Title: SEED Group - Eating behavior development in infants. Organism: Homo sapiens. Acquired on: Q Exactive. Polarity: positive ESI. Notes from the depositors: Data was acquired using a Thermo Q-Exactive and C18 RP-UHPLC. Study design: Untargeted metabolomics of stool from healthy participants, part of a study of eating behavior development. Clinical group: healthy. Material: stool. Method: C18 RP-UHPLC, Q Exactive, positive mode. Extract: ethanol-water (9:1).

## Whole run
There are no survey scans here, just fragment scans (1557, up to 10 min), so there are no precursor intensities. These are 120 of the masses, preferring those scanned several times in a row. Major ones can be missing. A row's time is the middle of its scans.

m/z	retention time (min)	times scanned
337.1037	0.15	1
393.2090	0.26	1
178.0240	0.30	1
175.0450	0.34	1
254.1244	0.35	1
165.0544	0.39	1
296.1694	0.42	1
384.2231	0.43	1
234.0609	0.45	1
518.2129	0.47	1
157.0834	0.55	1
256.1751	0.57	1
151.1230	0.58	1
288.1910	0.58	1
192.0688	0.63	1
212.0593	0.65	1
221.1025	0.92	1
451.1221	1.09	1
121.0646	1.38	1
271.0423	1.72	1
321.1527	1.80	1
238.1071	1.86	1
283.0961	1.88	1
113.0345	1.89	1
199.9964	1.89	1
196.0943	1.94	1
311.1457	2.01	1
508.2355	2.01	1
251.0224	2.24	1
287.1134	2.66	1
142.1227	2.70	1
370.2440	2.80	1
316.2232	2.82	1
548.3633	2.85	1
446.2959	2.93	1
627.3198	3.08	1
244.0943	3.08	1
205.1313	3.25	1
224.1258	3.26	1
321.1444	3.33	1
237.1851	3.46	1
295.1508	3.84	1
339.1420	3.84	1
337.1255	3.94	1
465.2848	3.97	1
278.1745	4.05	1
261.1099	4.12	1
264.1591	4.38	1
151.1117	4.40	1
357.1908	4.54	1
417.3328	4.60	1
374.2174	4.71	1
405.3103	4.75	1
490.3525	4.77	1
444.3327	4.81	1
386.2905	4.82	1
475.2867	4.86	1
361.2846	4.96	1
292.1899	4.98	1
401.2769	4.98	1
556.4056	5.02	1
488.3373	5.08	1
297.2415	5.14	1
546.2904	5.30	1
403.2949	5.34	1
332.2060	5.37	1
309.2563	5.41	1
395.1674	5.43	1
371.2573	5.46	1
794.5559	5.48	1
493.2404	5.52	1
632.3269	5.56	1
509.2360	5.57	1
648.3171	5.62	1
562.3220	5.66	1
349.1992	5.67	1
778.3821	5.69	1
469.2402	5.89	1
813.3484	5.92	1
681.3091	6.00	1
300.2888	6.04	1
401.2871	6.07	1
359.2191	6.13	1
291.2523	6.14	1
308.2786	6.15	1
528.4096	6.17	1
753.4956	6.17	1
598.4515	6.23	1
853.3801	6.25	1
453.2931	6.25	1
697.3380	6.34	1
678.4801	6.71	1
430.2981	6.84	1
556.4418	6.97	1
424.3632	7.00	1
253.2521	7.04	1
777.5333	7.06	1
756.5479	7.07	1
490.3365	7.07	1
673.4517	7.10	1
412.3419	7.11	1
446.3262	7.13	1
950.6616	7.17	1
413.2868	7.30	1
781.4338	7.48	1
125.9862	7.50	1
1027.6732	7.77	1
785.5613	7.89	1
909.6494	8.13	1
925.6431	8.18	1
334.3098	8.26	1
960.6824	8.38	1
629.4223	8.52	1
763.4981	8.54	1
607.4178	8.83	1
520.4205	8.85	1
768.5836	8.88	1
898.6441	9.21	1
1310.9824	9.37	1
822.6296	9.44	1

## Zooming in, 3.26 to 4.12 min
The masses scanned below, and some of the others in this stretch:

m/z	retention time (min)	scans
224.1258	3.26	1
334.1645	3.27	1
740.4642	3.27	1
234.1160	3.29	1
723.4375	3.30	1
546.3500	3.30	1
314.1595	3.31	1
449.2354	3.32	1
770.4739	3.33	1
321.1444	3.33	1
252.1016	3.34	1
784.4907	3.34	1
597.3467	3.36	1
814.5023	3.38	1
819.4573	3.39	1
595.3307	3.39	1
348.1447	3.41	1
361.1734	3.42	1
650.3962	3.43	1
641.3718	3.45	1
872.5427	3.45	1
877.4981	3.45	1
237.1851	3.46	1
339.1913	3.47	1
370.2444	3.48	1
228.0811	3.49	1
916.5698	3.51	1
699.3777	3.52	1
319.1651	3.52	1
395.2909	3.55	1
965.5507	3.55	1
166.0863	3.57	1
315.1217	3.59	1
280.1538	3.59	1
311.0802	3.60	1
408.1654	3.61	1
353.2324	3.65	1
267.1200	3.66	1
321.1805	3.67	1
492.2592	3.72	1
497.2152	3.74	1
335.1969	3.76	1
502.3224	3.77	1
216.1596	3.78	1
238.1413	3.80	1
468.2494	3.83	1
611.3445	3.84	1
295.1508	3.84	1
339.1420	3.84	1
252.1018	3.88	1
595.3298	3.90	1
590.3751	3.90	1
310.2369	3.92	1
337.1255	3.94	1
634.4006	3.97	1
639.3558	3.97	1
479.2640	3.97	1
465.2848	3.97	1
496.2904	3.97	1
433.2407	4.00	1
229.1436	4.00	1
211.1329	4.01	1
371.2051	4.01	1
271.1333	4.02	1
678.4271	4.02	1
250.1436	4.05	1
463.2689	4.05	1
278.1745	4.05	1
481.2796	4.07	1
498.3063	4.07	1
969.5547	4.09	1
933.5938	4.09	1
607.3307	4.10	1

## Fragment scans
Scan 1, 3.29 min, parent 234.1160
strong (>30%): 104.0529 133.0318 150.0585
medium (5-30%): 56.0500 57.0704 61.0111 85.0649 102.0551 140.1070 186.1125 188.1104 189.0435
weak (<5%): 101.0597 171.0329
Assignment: C10H20NO3S+; most likely C10H19NO3S as [M+H]+. No structure assigned. Confidence 0.98. Class: Carboxylic acids and derivatives.
Peak assignments:
56.0500 C3H6N+
57.0704 C4H9+
61.0111 C2H5S+
85.0649 C5H9O+
101.0597 C5H9O2+
102.0551 C4H8NO2+
104.0529 C4H10NS+
133.0318 C5H9O2S+
140.1070 C8H14NO+ (loss of C2H6O2S)
150.0585 C5H12NO2S+ (loss of C5H8O)
186.1125 C9H16NO3+ (loss of CH4S)
188.1104 C9H18NOS+ (loss of CH2O2)

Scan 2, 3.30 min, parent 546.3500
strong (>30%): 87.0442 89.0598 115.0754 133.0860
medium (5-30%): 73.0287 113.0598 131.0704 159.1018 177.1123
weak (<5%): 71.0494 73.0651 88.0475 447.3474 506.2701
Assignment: [M+NH4]+ of C24H48O12; best candidate, uncertain: C=COCCOCCOCCOCCOCCOCCOCCOCCOCCOCCOCCO. Confidence 0.53.
Candidates for C24H48O12 [M+NH4]+, with the chance of each:
53% C=COCCOCCOCCOCCOCCOCCOCCOCCOCCOCCOCCO
47% not listed
Peak assignments:
73.0287 C3H5O2+
87.0442 C4H7O2+
89.0598 C4H9O2+
113.0598 C6H9O2+
115.0754 C6H11O2+
131.0704 C6H11O3+
159.1018 C8H15O3+
177.1123 C8H17O4+

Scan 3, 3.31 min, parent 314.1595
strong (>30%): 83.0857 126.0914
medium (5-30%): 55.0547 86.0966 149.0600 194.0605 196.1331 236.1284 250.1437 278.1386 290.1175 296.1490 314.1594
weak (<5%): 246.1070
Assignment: Ion formula C15H24NO6+; adduct and structure open. Confidence 0.97. Class: Carboxylic acids and derivatives.
Peak assignments:
55.0547 C4H7+
83.0857 C6H11+
86.0966 C5H12N+
126.0914 C7H12NO+
149.0600 C9H9O2+
196.1331 C11H18NO2+
236.1284 C13H18NO3+ (loss of C2H6O3)
250.1437 C14H20NO3+ (loss of CH2O2 + H2O)
278.1386 C15H20NO4+ (loss of 2 H2O)
296.1490 C15H22NO5+ (loss of H2O)
314.1594 C15H24NO6+ precursor

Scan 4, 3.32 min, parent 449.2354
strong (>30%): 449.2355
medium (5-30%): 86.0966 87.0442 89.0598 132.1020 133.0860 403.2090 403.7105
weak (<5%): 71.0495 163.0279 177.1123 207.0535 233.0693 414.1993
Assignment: Neutral losses: H2O + NH3 to 414.1993. Small ions: 132.1020 C6H14NO2+, 89.0598 C4H9O2+, 87.0442 C4H7O2+, 86.0966 C5H12N+, 71.0495 C4H7O+. Often a marker: 89.0598 (polyethylene glycol unit), 86.0966 (leucine or isoleucine immonium); isomers are possible.

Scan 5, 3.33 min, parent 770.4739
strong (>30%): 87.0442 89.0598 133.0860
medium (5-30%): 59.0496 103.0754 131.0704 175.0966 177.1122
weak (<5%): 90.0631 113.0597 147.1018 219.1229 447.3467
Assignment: Tentative composition C33H72NO18+. Confidence 0.62.
Peak assignments:
59.0496 C3H7O+
87.0442 C4H7O2+
89.0598 C4H9O2+
103.0754 C5H11O2+
113.0597 C6H9O2+
131.0704 C6H11O3+
175.0966 C8H15O4+
177.1122 C8H17O4+
219.1229 C10H19O5+

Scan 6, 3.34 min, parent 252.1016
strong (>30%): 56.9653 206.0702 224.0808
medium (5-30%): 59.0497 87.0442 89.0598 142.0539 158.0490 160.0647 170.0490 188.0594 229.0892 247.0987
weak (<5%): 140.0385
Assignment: Likely calcium adduct ion: CaC10H21O3Na+. Confidence 0.63.

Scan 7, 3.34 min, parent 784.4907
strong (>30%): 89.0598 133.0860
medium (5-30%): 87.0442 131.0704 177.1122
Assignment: Likely HO-PEG17-OH, OCCOCCOCCOCCOCCOCCOCCOCCOCCOCCOCCOCCOCCOCCOCCOCCOCCO (C34H70O18, [M+NH4]+). Confidence 0.87.
Candidates for C34H70O18 [M+NH4]+, with the chance of each:
87% HO-PEG17-OH, OCCOCCOCCOCCOCCOCCOCCOCCOCCOCCOCCOCCOCCOCCOCCOCCOCCO
13% not listed
Peak assignments:
87.0442 C4H7O2+
89.0598 C4H9O2+ from *CCOCCO
131.0704 C6H11O3+
177.1122 C8H17O4+ from *CCOCCOCCOCCO

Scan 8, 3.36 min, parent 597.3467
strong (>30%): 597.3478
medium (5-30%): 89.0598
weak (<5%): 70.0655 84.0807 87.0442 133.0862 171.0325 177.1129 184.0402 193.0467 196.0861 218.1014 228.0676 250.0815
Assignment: Small ions: 89.0598 C4H9O2+, 87.0442 C4H7O2+, 84.0807 C5H10N+, 70.0655 C4H8N+. Often a marker: 89.0598 (polyethylene glycol unit); isomers are possible.

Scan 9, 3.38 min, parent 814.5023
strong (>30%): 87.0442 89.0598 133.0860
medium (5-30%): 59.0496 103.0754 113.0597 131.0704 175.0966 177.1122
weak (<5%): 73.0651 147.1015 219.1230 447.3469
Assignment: C35H76NO19+; most likely C35H72O19 as [M+NH4]+. No structure assigned. This scan alone may not settle the call. Confidence 0.81.
Candidates for C35H72O19 [M+NH4]+, with the chance of each:
6% OCCOCCOCCOCCOCCOCCOCCOCCOCCOCCOCCOCCOCCOCCOCCOCCOCC(O)CO (in silico)
4% OCCOCCOCCOCCOCC(COCCOCCOCCO)(COCCOCCOCCOCCO)COCCOCCOCCOCCO
90% not listed
Peak assignments:
59.0496 C3H7O+
87.0442 C4H7O2+
89.0598 C4H9O2+
103.0754 C5H11O2+
113.0597 C6H9O2+
131.0704 C6H11O3+
175.0966 C8H15O4+
177.1122 C8H17O4+

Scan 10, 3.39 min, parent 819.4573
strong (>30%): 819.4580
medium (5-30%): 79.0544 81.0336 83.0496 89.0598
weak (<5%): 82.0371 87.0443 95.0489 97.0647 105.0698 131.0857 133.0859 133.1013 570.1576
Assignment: Comes out with scan 9, and together they fit one molecule, C35H72O19, as [M+NH4]+ there and [M+Na]+ here. The ion is then C35H72NaO19+.
Peak assignments:
79.0544 C6H7+
81.0336 C5H5O+
83.0496 C5H7O+
87.0443 C4H7O2+
89.0598 C4H9O2+
95.0489 C6H7O+
97.0647 C6H9O+
105.0698 C8H9+
131.0857 C10H11+
819.4580 C35H72NaO19+ precursor

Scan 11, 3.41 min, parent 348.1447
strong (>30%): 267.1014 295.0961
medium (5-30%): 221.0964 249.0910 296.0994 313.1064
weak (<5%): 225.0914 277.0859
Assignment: C18H22NO6+; most likely C18H18O6 as [M+NH4]+. No structure assigned. Confidence 0.97.
Candidates for C18H18O6 [M+NH4]+, with the chance of each:
9% O=C(O)CCc1ccc(O)c(-c2cc(CCC(=O)O)ccc2O)c1
4% 2,2-bis(3-hydroxyphenyl)hexanedioic acid, O=C(O)CCCC(C(=O)O)(c1cccc(O)c1)c1cccc(O)c1
3% O=C(O)CCc1cccc(O)c1-c1c(O)cccc1CCC(=O)O (in silico)
84% not listed
Peak assignments:
221.0964 C16H13O+
249.0910 C17H13O2+
267.1014 C17H15O3+
295.0961 C18H15O4+ (loss of 2 H2O + NH3)
313.1064 C18H17O5+ (loss of H2O + NH3)

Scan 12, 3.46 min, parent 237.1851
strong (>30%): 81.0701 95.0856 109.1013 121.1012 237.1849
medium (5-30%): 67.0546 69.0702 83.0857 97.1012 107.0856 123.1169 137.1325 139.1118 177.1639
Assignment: C15H25O2+; most likely C15H24O2 as [M+H]+. No structure assigned. Confidence 0.87.
Peak assignments:
67.0546 C5H7+
69.0702 C5H9+
81.0701 C6H9+
83.0857 C6H11+
95.0856 C7H11+
97.1012 C7H13+
107.0856 C8H11+
109.1013 C8H13+
121.1012 C9H13+
123.1169 C9H15+
137.1325 C10H17+
139.1118 C9H15O+ (loss of C6H10O)
177.1639 C13H21+ (loss of C2H4O2)
237.1849 C15H25O2+ precursor

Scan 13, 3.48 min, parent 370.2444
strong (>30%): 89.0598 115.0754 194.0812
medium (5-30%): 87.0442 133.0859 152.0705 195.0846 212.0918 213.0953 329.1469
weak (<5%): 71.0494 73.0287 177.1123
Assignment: Tentative formulas, best first: C16H36NO8+ 0.12. Small ions: 152.0705 C8H10NO2+, 115.0754 C6H11O2+, 89.0598 C4H9O2+, 87.0442 C4H7O2+. Often a marker: 89.0598 (polyethylene glycol unit); isomers are possible.

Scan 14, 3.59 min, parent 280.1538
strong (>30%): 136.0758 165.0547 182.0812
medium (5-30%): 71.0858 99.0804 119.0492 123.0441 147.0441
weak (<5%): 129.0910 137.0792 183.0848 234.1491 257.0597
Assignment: Level 2: C15H21NO4 | [M+H]+ | CCCCCC(=O)NC(Cc1ccc(O)cc1)C(=O)O.
Peak assignments:
71.0858 C5H11+ from *CCCCC
99.0804 C6H11O+
119.0492 C8H7O+
123.0441 C7H7O2+
136.0758 C8H10NO+ tyrosine immonium
147.0441 C9H7O2+
165.0547 C9H9O3+ from *C(Cc1ccc(O)cc1)C(=O)O
182.0812 C9H12NO3+ (loss of C6H10O)
234.1491 C14H20NO2+ (loss of CH2O2)

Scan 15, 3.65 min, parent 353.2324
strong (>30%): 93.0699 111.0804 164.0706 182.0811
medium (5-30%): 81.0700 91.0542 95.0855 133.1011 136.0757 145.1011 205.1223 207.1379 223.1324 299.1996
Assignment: Ion formula C20H33O5+; adduct and structure open. Confidence 1.00.
Peak assignments:
81.0700 C6H9+
91.0542 C7H7+
93.0699 C7H9+
95.0855 C7H11+
111.0804 C7H11O+
145.1011 C11H13+
205.1223 C13H17O2+
207.1379 C13H19O2+
223.1324 C13H19O3+
299.1996 C20H27O2+ (loss of 3 H2O)

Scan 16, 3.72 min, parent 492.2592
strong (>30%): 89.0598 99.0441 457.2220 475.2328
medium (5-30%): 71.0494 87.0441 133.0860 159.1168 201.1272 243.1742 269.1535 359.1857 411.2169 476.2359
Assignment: C26H38NO8+; most likely C26H34O8 as [M+NH4]+. No structure assigned. Confidence 0.90.
Peak assignments:
71.0494 C4H7O+
87.0441 C4H7O2+
89.0598 C4H9O2+
99.0441 C5H7O2+
159.1168 C12H15+
201.1272 C14H17O+
243.1742 C17H23O+
269.1535 C18H21O2+
359.1857 C21H27O5+
411.2169 C25H31O5+
457.2220 C26H33O7+ (loss of H2O + NH3)
475.2328 C26H35O8+ (loss of NH3)

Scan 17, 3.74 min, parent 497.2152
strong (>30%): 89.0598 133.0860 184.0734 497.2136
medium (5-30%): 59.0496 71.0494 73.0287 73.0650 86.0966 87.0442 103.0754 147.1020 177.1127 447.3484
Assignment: Comes out with scan 16, and the two masses fit one molecule, C26H34O8, as [M+NH4]+ there and [M+Na]+ here. From this scan alone: Tentative formulas, best first: C28H33O8+ 0.43. Small ions: 147.1020 C7H15O3+, 103.0754 C5H11O2+, 89.0598 C4H9O2+, 87.0442 C4H7O2+, 86.0966 C5H12N+, 73.0650 C4H9O+, 73.0287 C3H5O2+, 71.0494 C4H7O+, 59.0496 C3H7O+. Often a marker: 89.0598 (polyethylene glycol unit); isomers are possible.

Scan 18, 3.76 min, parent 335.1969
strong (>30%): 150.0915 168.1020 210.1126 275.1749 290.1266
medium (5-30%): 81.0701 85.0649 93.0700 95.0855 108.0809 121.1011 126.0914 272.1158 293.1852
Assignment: Possibly a dimer of the ion at 168.1020. Tentative formulas, best first: C18H27N2O4+ 0.86. Top candidate: [M+H]+ of C18H26N2O4. If C18H27N2O4+: assigned product ions: 293.1852 C16H25N2O3+, 275.1749 C16H23N2O2+, 210.1126 C11H16NO3+, 168.1020 C9H14NO2+, 150.0915 C9H12NO+, 126.0914 C7H12NO+, 121.1011 C9H13+, 108.0809 C7H10N+, 95.0855 C7H11+, 93.0700 C7H9+, 85.0649 C5H9O+, 81.0701 C6H9+.

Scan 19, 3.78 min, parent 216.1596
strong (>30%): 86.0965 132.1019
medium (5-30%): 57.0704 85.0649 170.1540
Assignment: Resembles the [M+H]+ spectrum of Leu-C7:0 (CCCCCCC(=O)NC(CC(C)C)C(=O)O, m/z 244.1907); the precursor differs by -C2H4. Likely C11H21NO3, observed as [M+H]+.
Peak assignments:
57.0704 C4H9+
85.0649 C5H9O+
86.0965 C5H12N+
132.1019 C6H14NO2+ (loss of C5H8O)
170.1540 C10H20NO+ (loss of CH2O2)

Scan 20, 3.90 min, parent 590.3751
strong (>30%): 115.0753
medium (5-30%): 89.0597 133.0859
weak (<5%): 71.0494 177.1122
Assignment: C26H56NO13+; most likely C26H52O13 as [M+NH4]+. No structure assigned. Confidence 0.96.
Candidates for C26H52O13 [M+NH4]+, with the chance of each:
34% CCCC(=O)OCCOCCOCCOCCOCCOCCOCCOCCOCCOCCOCCO
9% C=COCCOCCOCCOCCOCCOCCOCCOCCOCCOCCOCCOCCO
4% CC(C)C(=O)OCCOCCOCCOCCOCCOCCOCCOCCOCCOCCOCCO (in silico)
53% not listed
Peak assignments:
89.0597 C4H9O2+
115.0753 C6H11O2+

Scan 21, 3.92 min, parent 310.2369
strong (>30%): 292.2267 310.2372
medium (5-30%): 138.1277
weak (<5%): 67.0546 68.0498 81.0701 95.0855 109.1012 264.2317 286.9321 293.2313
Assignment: Ion formula C18H32NO3+; adduct and structure open. Confidence 0.99.
Peak assignments:
68.0498 C4H6N+
138.1277 C9H16N+
292.2267 C18H30NO2+ (loss of H2O)
310.2372 C18H32NO3+ precursor

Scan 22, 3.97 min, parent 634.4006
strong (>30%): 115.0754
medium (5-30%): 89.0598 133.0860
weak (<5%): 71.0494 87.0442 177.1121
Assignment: C28H60NO14+; most likely C28H56O14 as [M+NH4]+. No structure assigned. Confidence 0.97.
Candidates for C28H56O14 [M+NH4]+, with the chance of each:
28% CCCC(=O)OCCOCCOCCOCCOCCOCCOCCOCCOCCOCCOCCOCCO
4% O=C(O)CCCCCOCCOCCOCCOCCOCCOCCOCCOCCOCCOCCOCCO (in silico)
68% not listed
Peak assignments:
71.0494 C4H7O+
89.0598 C4H9O2+
115.0754 C6H11O2+

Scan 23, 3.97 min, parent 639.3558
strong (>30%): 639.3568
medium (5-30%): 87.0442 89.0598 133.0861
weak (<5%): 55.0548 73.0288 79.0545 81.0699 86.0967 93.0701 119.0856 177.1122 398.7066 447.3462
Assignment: Comes out with scan 22, and the two masses fit one molecule, C28H56O14, as [M+NH4]+ there and [M+Na]+ here. So this ion is probably C28H56NaO14+.
Peak assignments:
55.0548 C4H7+
73.0288 C3H5O2+
79.0545 C6H7+
81.0699 C6H9+
87.0442 C4H7O2+
89.0598 C4H9O2+
93.0701 C7H9+
119.0856 C9H11+
177.1122 C8H17O4+
639.3568 C28H56NaO14+ precursor

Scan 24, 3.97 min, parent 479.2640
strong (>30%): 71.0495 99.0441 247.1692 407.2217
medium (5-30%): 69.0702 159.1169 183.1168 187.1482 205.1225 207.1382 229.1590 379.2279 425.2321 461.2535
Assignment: Ion formula C26H39O8+; adduct and structure open. Confidence 0.99.
Peak assignments:
69.0702 C5H9+
71.0495 C4H7O+
99.0441 C5H7O2+
159.1169 C12H15+
183.1168 C14H15+
187.1482 C14H19+
205.1225 C13H17O2+
207.1382 C13H19O2+
229.1590 C16H21O+
247.1692 C16H23O2+
379.2279 C25H31O3+
407.2217 C26H31O4+
425.2321 C26H33O5+ (loss of 3 H2O)
461.2535 C26H37O7+ (loss of H2O)

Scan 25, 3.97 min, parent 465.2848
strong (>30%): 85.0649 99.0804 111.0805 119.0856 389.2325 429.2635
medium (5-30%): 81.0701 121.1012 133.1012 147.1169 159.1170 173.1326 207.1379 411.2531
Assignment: Ion formula C26H41O7+; adduct and structure open. Confidence 0.99.
Peak assignments:
81.0701 C6H9+
85.0649 C5H9O+
99.0804 C6H11O+
111.0805 C7H11O+
119.0856 C9H11+
121.1012 C9H13+
147.1169 C11H15+
159.1170 C12H15+
173.1326 C13H17+
207.1379 C13H19O2+
389.2325 C23H33O5+ (loss of C3H8O2)
411.2531 C26H35O4+ (loss of 3 H2O)
429.2635 C26H37O5+ (loss of 2 H2O)

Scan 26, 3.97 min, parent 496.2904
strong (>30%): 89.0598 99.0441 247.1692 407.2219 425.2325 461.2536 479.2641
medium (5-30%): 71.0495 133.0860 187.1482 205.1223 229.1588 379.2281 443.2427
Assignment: C26H42NO8+; most likely C26H38O8 as [M+NH4]+. No structure assigned. Confidence 0.96.
Peak assignments:
71.0495 C4H7O+
89.0598 C4H9O2+
99.0441 C5H7O2+
187.1482 C14H19+
205.1223 C13H17O2+
229.1588 C16H21O+
247.1692 C16H23O2+
379.2281 C25H31O3+
407.2219 C26H31O4+
425.2325 C26H33O5+
443.2427 C26H35O6+ (loss of 2 H2O + NH3)
461.2536 C26H37O7+ (loss of H2O + NH3)
479.2641 C26H39O8+ (loss of NH3)

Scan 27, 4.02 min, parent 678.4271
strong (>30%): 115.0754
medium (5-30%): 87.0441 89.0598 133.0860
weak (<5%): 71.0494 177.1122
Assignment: C30H64NO15+; most likely C30H60O15 as [M+NH4]+. No structure assigned. Confidence 0.99.
Candidates for C30H60O15 [M+NH4]+, with the chance of each:
14% CCCC(=O)OCCOCCOCCOCCOCCOCCOCCOCCOCCOCCOCCOCCOCCO (in silico)
11% C=COCCOCCOCCOCCOCCOCCOCCOCCOCCOCCOCCOCCOCCOCCO
4% CC(C)C(=O)OCCOCCOCCOCCOCCOCCOCCOCCOCCOCCOCCOCCOCCO (in silico)
71% not listed
Peak assignments:
71.0494 C4H7O+
87.0441 C4H7O2+
89.0598 C4H9O2+
115.0754 C6H11O2+
177.1122 C8H17O4+

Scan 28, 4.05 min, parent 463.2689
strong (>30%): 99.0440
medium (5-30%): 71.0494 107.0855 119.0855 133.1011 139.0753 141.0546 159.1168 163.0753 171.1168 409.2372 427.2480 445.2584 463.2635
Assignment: Ion formula C26H39O7+; adduct and structure open. Confidence 1.00.
Peak assignments:
71.0494 C4H7O+
99.0440 C5H7O2+
107.0855 C8H11+
119.0855 C9H11+
139.0753 C8H11O2+
141.0546 C7H9O3+
159.1168 C12H15+
163.0753 C10H11O2+
171.1168 C13H15+
409.2372 C26H33O4+ (loss of 3 H2O)
427.2480 C26H35O5+ (loss of 2 H2O)
445.2584 C26H37O6+ (loss of H2O)
463.2635 C26H39O7+ precursor

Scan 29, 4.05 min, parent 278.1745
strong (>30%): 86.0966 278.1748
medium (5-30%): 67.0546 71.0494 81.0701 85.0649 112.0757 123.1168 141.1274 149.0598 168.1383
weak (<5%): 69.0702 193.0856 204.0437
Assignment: Likely O=C(CCCCc1ccc(O)c(O)c1)N1CCCCC1 (C16H23NO3, [M+H]+). Confidence 0.75.
Candidates for C16H23NO3 [M+H]+, with the chance of each:
75% O=C(CCCCc1ccc(O)c(O)c1)N1CCCCC1
25% not listed
Peak assignments:
67.0546 C5H7+
71.0494 C4H7O+
81.0701 C6H9+
85.0649 C5H9O+
86.0966 C5H12N+ from *N1CCCCC1
112.0757 C6H10NO+ from *C(=O)N1CCCCC1
123.1168 C9H15+
141.1274 C9H17O+
149.0598 C9H9O2+
168.1383 C10H18NO+ from *CCCCC(=O)N1CCCCC1
193.0856 C11H13O3+ from *C(=O)CCCCc1ccc(O)c(O)c1
278.1748 C16H24NO3+ precursor

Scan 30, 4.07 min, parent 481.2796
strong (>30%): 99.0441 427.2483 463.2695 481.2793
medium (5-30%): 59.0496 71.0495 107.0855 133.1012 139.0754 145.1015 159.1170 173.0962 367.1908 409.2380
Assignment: Tentative composition C26H41O8+. Confidence 0.84.
Peak assignments:
59.0496 C3H7O+
71.0495 C4H7O+
99.0441 C5H7O2+
107.0855 C8H11+
139.0754 C8H11O2+
145.1015 C11H13+
159.1170 C12H15+
173.0962 C12H13O+
367.1908 C23H27O4+
409.2380 C26H33O4+
427.2483 C26H35O5+ (loss of 3 H2O)
463.2695 C26H39O7+ (loss of H2O)
481.2793 C26H41O8+ precursor

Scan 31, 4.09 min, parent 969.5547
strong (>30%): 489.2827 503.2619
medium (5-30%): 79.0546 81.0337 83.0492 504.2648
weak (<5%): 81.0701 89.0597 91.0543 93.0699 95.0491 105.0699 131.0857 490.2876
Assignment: Small ions: 83.0492 C5H7O+, 81.0337 C5H5O+, 79.0546 C6H7+.

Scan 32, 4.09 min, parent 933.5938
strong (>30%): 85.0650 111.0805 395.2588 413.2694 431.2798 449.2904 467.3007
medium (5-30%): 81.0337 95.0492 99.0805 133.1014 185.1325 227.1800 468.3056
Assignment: Tentative composition C52H85O14+. Confidence 0.58.
Peak assignments:
81.0337 C5H5O+
85.0650 C5H9O+
95.0492 C6H7O+
99.0805 C6H11O+
111.0805 C7H11O+
185.1325 C14H17+
227.1800 C17H23+
395.2588 C26H35O3+
413.2694 C26H37O4+
431.2798 C26H39O5+
449.2904 C26H41O6+
467.3007 C26H43O7+

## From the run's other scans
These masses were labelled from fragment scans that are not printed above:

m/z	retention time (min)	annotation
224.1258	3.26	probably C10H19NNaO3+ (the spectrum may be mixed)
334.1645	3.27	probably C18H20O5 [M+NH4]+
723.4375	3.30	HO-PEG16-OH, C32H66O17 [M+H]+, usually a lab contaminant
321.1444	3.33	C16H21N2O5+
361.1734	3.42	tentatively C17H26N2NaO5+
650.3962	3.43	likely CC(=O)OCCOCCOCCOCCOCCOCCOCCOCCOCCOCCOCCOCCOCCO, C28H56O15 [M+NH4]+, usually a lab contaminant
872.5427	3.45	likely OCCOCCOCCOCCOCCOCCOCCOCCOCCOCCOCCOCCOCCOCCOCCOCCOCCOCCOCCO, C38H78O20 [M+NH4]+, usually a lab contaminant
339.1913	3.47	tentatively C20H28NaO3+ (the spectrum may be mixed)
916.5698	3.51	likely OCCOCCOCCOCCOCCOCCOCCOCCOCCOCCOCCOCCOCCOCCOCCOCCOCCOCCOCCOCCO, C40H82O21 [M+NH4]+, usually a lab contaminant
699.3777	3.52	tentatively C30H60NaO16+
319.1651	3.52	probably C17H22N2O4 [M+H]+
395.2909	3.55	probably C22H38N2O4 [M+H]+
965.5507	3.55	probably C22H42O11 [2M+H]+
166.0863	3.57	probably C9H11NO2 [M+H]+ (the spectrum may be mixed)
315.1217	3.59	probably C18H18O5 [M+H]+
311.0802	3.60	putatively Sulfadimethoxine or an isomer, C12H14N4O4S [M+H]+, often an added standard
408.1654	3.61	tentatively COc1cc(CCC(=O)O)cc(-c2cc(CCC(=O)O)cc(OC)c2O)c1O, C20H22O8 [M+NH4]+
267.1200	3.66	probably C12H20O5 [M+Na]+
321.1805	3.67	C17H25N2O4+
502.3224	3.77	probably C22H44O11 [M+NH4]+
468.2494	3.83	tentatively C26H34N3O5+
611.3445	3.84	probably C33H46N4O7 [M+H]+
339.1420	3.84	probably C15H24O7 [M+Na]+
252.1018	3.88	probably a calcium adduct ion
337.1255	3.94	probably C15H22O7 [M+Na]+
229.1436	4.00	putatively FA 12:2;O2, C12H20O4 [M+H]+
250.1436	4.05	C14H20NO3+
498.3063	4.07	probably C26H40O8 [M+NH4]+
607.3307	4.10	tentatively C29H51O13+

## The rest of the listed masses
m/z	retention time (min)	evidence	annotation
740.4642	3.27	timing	probably [M+NH4]+ of the molecule that gives 723.4375 (HO-PEG16-OH), usually a lab contaminant
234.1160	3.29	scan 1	probably C10H19NO3S [M+H]+
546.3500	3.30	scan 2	tentatively C=COCCOCCOCCOCCOCCOCCOCCOCCOCCOCCOCCO, C24H48O12 [M+NH4]+, usually a lab contaminant
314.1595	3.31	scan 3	C15H24NO6+
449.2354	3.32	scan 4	no label
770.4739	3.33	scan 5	tentatively C33H72NO18+
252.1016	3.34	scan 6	probably a calcium adduct ion
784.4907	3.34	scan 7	likely HO-PEG17-OH, C34H70O18 [M+NH4]+, usually a lab contaminant
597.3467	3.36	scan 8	no label
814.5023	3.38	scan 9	probably C35H72O19 [M+NH4]+
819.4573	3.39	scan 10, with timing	probably [M+Na]+ of the molecule that gives 814.5023 (C35H72O19)
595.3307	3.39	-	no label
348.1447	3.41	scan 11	probably C18H18O6 [M+NH4]+
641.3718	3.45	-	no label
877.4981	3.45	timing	probably [M+Na]+ of the molecule that gives 872.5427 (C38H78O20), usually a lab contaminant
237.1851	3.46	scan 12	probably C15H24O2 [M+H]+
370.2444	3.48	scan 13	no label
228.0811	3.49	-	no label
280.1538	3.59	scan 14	putatively CCCCCC(=O)NC(Cc1ccc(O)cc1)C(=O)O, C15H21NO4 [M+H]+
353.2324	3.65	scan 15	C20H33O5+
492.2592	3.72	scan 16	probably C26H34O8 [M+NH4]+
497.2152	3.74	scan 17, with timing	probably [M+Na]+ of the molecule that gives 492.2592 (C26H34O8)
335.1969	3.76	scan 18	no label
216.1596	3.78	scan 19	probably C11H21NO3 [M+H]+
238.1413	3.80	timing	probably [M+Na]+ of the molecule that gives 216.1596 (C11H21NO3)
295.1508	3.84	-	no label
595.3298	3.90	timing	probably [M+Na]+ of the molecule that gives 590.3751 (C26H52O13)
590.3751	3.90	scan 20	probably C26H52O13 [M+NH4]+
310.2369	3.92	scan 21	C18H32NO3+
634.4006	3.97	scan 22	probably C28H56O14 [M+NH4]+
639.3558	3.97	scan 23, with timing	probably [M+Na]+ of the molecule that gives 634.4006 (C28H56O14)
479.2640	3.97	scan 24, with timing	probably [M+H]+ of the molecule that gives 496.2904 (C26H38O8)
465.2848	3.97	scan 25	C26H41O7+
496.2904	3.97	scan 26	probably C26H38O8 [M+NH4]+
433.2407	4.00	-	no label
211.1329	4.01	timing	probably [M+H-H2O]+ of the molecule that gives 229.1436 (putatively FA 12:2;O2)
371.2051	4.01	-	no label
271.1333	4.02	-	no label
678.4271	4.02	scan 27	probably C30H60O15 [M+NH4]+
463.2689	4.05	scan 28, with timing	probably [M+H-H2O]+ of the molecule that gives 498.3063 (C26H40O8)
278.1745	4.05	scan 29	likely O=C(CCCCc1ccc(O)c(O)c1)N1CCCCC1, C16H23NO3 [M+H]+
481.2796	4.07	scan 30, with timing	probably [M+H]+ of the molecule that gives 498.3063 (C26H40O8)
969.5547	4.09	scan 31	no label
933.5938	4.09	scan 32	tentatively C52H85O14+

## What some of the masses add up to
- At 3.30 min, 2 masses probably come from one molecule, HO-PEG16-OH (C32H66O17), usually a lab contaminant: 723.4375 [M+H]+ and 740.4642 [M+NH4]+.
- At 3.38 min, 2 masses probably come from one molecule, C35H72O19: 814.5023 [M+NH4]+ and 819.4573 [M+Na]+.
- At 3.45 min, 2 masses probably come from one molecule, likely OCCOCCOCCOCCOCCOCCOCCOCCOCCOCCOCCOCCOCCOCCOCCOCCOCCOCCOCCO (C38H78O20), usually a lab contaminant: 872.5427 [M+NH4]+ and 877.4981 [M+Na]+.
- At 3.72 min, 2 masses probably come from one molecule, C26H34O8: 492.2592 [M+NH4]+ and 497.2152 [M+Na]+.
- At 3.78 min, 2 masses probably come from one molecule, C11H21NO3: 216.1596 [M+H]+ and 238.1413 [M+Na]+.
- At 3.90 min, 2 masses probably come from one molecule, C26H52O13: 590.3751 [M+NH4]+ and 595.3298 [M+Na]+.
- At 3.97 min, 2 masses probably come from one molecule, C28H56O14: 634.4006 [M+NH4]+ and 639.3558 [M+Na]+.
- At 3.97 min, 2 masses probably come from one molecule, C26H38O8: 496.2904 [M+NH4]+ and 479.2640 [M+H]+.
- At 4.00 min, 2 masses probably come from one molecule, putatively FA 12:2;O2 (C12H20O4): 229.1436 [M+H]+ and 211.1329 [M+H-H2O]+.
- At 4.07 min, 3 masses probably come from one molecule, C26H40O8: 498.3063 [M+NH4]+, 481.2796 [M+H]+ and 463.2689 [M+H-H2O]+.